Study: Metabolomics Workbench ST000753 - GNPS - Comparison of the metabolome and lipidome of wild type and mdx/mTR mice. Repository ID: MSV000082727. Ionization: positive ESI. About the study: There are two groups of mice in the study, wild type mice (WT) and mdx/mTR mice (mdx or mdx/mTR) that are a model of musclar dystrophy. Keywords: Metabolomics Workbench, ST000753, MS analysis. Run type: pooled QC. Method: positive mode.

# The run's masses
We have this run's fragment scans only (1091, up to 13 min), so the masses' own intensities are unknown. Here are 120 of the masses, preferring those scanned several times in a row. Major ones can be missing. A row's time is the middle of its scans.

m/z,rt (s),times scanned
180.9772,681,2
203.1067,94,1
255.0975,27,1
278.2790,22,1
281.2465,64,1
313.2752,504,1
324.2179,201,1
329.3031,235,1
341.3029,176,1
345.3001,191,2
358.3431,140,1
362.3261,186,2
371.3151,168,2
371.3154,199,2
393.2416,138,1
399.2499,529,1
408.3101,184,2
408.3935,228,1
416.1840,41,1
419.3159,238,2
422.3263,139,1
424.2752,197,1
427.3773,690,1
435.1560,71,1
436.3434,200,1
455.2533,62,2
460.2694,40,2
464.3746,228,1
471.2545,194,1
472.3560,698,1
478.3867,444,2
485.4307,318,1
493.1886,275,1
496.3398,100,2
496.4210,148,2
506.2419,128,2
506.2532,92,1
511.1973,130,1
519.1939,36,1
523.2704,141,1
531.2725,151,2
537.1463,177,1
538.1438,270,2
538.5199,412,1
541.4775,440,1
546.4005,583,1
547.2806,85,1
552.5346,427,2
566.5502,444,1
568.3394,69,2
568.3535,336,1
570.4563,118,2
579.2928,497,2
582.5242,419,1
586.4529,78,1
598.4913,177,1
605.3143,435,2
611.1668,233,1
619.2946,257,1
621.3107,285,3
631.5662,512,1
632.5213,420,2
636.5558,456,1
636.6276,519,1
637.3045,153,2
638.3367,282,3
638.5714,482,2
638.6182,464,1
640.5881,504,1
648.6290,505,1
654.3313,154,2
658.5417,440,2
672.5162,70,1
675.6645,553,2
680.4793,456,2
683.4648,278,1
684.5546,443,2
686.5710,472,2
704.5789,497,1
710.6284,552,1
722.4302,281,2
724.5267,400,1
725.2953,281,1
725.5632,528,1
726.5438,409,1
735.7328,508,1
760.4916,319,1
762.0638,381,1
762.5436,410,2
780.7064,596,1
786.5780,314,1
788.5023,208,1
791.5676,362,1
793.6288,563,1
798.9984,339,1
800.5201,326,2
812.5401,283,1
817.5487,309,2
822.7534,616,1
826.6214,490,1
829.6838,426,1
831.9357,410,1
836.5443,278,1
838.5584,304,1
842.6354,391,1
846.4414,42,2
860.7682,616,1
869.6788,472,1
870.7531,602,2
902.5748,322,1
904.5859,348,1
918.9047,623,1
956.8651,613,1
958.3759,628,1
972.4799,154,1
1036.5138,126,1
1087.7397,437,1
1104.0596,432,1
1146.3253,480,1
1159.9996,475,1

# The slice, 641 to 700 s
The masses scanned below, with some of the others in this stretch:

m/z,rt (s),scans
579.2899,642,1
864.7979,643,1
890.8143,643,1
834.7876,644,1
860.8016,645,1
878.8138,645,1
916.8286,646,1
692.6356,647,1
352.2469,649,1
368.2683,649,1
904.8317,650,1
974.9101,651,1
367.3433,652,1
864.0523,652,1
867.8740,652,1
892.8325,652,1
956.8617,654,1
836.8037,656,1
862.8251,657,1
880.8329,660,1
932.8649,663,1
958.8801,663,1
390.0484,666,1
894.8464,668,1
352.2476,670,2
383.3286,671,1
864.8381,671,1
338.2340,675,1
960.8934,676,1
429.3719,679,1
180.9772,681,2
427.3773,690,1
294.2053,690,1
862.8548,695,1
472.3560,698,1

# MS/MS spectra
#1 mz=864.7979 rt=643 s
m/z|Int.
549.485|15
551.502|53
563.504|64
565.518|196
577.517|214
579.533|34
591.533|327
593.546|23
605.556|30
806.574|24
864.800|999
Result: triacylglycerol; TG 51:1; C54H102O6; [M+NH4]+.
Peak formulas, by exact mass: 549.485 C35H65O4+; 551.502 C35H67O4+; 563.504 C36H67O4+; 565.518 C36H69O4+; 577.517 C37H69O4+; 579.533 C37H71O4+; 591.533 C38H71O4+; 864.800 C54H106NO6+ (precursor)

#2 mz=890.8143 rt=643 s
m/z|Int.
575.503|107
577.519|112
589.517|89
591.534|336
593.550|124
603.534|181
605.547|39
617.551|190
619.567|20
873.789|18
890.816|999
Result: Lipid: TG 53:2 (C56H104O6, [M+NH4]+).
Peak formulas, by exact mass: 575.503 C37H67O4+; 577.519 C37H69O4+; 589.517 C38H69O4+; 591.534 C38H71O4+; 593.550 C38H73O4+; 603.534 C39H71O4+; 605.547 C39H73O4+; 617.551 C40H73O4+; 619.567 C40H75O4+; 873.789 C56H105O6+ (loss of NH3); 890.816 C56H108NO6+ (precursor)

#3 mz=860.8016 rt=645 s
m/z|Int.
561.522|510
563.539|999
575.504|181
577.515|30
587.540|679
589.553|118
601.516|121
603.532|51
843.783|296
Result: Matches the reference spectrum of TG O-52:3: C55H102O5, ion [M+NH4]+. Class: ether triacylglycerol.
Peak formulas, by exact mass: 561.522 C37H69O3+; 563.539 C37H71O3+; 575.504 C37H67O4+; 587.540 C39H71O3+

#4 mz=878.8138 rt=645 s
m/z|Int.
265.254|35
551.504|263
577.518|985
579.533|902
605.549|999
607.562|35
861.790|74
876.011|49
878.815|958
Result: Lipid: TG 52:1 (C55H104O6, [M+NH4]+).
Peak formulas, by exact mass: 551.504 C35H67O4+; 577.518 C37H69O4+; 579.533 C37H71O4+; 605.549 C39H73O4+; 861.790 C55H105O6+ (loss of NH3); 878.815 C55H108NO6+ (precursor)

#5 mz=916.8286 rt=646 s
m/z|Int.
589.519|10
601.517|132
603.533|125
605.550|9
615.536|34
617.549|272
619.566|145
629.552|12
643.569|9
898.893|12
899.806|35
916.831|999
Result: Level 3: TG 55:3 | C58H106O6 | [M+NH4]+.
Peak formulas, by exact mass: 601.517 C39H69O4+; 603.533 C39H71O4+; 615.536 C40H71O4+; 617.549 C40H73O4+; 619.566 C40H75O4+; 629.552 C41H73O4+; 899.806 C58H107O6+ (loss of NH3); 916.831 C58H110NO6+ (precursor)

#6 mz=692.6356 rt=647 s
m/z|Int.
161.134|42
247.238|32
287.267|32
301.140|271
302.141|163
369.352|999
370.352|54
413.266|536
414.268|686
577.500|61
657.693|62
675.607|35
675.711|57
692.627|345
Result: cholesteryl ester; CE 20:3; C47H78O2; [M+NH4]+.
Peak formulas, by exact mass: 369.352 C27H45+; 577.500 C40H65O2+; 692.627 C47H82NO2+ (precursor)

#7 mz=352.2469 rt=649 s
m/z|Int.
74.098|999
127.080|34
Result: Composition C20H34NO4+; not identified further. A better scan would help confirm this.

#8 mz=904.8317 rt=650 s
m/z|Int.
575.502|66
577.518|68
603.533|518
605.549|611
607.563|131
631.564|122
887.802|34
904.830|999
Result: Level 3: TG 54:2 | C57H106O6 | [M+NH4]+.
Peak formulas, by exact mass: 575.502 C37H67O4+; 577.518 C37H69O4+; 603.533 C39H71O4+; 605.549 C39H73O4+; 607.563 C39H75O4+; 631.564 C41H75O4+; 887.802 C57H107O6+ (loss of NH3); 904.830 C57H110NO6+ (precursor)

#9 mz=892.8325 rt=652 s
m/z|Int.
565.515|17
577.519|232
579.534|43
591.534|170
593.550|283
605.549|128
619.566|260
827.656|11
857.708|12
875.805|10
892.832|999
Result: Lipid: TG 53:1 (C56H106O6, [M+NH4]+).
Peak formulas, by exact mass: 577.519 C37H69O4+; 579.534 C37H71O4+; 591.534 C38H71O4+; 593.550 C38H73O4+; 605.549 C39H73O4+; 619.566 C40H75O4+; 892.832 C56H110NO6+ (precursor)

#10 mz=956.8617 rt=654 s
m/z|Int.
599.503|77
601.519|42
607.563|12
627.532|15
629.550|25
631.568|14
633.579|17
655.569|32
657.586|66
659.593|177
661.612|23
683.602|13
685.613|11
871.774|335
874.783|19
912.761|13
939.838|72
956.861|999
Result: [M+NH4]+ of TG 58:4, C61H110O6 (rule-based lipid annotation).
Peak formulas, by exact mass: 599.503 C39H67O4+; 601.519 C39H69O4+; 627.532 C41H71O4+; 629.550 C41H73O4+; 631.568 C41H75O4+; 633.579 C41H77O4+; 655.569 C43H75O4+; 661.612 C43H81O4+; 871.774 C56H103O6+ (loss of C5H11N); 874.783 C55H104NO6+ (loss of C6H10); 939.838 C61H111O6+ (loss of NH3); 956.861 C61H114NO6+ (precursor)

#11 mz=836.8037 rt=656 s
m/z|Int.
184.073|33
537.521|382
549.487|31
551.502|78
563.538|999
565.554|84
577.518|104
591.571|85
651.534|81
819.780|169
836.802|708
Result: Best ion formula, uncertain: C53H106NO5+.
Peak formulas, by exact mass: 537.521 C35H69O3+; 551.502 C35H67O4+; 563.538 C37H71O3+; 565.554 C37H73O3+; 591.571 C39H75O3+; 819.780 C53H103O5+ (loss of NH3); 836.802 C53H106NO5+ (precursor)

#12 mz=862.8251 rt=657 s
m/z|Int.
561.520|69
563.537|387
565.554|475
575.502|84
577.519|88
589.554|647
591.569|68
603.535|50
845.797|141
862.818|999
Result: Level 3: C55H104O5 | [M+NH4]+ | TG O-52:2 or isomer.
Peak formulas, by exact mass: 563.537 C37H71O3+; 565.554 C37H73O3+; 589.554 C39H73O3+; 591.569 C39H75O3+; 845.797 C55H105O5+ (loss of NH3); 862.818 C55H108NO5+ (precursor)

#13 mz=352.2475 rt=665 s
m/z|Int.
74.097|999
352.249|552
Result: Composition C20H34NO4+; not identified further. Estimated probability 0.95.
Peak formulas, by exact mass: 74.097 C4H12N+; 352.249 C20H34NO4+ (precursor)

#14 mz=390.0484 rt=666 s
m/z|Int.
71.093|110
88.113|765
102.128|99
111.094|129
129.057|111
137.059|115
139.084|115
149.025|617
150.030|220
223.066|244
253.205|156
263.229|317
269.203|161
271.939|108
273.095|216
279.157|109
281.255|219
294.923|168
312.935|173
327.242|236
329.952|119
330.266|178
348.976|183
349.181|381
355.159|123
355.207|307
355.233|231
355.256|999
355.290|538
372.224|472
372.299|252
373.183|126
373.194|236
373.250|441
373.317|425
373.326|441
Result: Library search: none. No formula scored well. Fragments with one fitting formula: 102.128 C6H16N+, 88.113 C5H14N+.

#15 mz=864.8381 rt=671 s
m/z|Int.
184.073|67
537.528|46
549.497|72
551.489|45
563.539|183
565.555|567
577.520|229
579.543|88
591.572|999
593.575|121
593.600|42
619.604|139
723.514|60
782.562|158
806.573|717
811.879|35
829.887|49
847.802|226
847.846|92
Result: Best ion formula, uncertain: C55H110NO5+.
Peak formulas, by exact mass: 537.528 C35H69O3+; 563.539 C37H71O3+; 565.555 C37H73O3+; 591.572 C39H75O3+; 619.604 C41H79O3+

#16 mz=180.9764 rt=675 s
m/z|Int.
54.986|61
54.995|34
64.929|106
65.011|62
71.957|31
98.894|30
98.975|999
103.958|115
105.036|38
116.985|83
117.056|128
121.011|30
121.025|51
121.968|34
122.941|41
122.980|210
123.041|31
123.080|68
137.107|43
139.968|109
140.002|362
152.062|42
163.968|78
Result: Likely inorganic or metal-containing ion. Estimated probability 0.80.

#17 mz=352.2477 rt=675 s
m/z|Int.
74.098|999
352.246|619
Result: Composition C20H34NO4+; not identified further. A better scan would help confirm this.

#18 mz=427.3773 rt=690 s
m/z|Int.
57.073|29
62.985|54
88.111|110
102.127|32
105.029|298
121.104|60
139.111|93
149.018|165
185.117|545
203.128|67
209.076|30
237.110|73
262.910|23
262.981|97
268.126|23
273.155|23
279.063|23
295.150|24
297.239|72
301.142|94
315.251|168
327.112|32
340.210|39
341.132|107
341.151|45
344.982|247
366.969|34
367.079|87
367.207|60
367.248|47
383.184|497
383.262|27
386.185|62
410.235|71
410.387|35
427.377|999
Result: Ion C26H51O4+, likely [M+H]+ of C26H50O4; structure open.

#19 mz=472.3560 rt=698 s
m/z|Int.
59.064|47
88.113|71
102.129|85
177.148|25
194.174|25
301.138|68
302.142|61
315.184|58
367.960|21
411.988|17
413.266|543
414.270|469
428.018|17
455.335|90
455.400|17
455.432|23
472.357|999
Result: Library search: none. No formula scored well. Fragments with one fitting formula: 102.129 C6H16N+, 88.113 C5H14N+.

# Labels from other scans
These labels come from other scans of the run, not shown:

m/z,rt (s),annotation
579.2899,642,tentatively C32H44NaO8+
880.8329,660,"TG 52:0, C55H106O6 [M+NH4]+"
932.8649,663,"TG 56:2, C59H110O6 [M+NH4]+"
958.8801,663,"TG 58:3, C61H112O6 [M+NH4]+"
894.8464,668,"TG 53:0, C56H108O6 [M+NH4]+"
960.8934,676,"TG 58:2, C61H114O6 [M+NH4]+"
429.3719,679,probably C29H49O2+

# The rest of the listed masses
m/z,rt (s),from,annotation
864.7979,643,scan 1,"TG 51:1, C54H102O6 [M+NH4]+"
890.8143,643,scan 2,"TG 53:2, C56H104O6 [M+NH4]+"
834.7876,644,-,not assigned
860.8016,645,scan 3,"putatively TG O-52:3, C55H102O5 [M+NH4]+"
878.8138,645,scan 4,"TG 52:1, C55H104O6 [M+NH4]+"
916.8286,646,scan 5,"TG 55:3, C58H106O6 [M+NH4]+"
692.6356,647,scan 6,"CE 20:3, C47H78O2 [M+NH4]+"
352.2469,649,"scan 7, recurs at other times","probably C20H34NO4+ (perhaps background, or a peak's tail)"
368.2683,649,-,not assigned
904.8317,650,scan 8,"TG 54:2, C57H106O6 [M+NH4]+"
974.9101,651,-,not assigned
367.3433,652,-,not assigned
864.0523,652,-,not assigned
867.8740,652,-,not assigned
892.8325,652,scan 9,"TG 53:1, C56H106O6 [M+NH4]+"
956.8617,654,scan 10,"TG 58:4, C61H110O6 [M+NH4]+"
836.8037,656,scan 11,tentatively C53H106NO5+
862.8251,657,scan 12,"tentatively TG O-52:2 or an isomer, C55H104O5 [M+NH4]+"
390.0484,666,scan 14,not assigned
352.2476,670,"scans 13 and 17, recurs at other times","C20H34NO4+ (perhaps background, or a peak's tail)"
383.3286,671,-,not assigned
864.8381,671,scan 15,tentatively C55H110NO5+
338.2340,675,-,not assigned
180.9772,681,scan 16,probably an inorganic or metal-containing ion
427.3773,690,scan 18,probably C26H50O4 [M+H]+
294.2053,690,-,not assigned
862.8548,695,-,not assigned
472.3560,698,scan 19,not assigned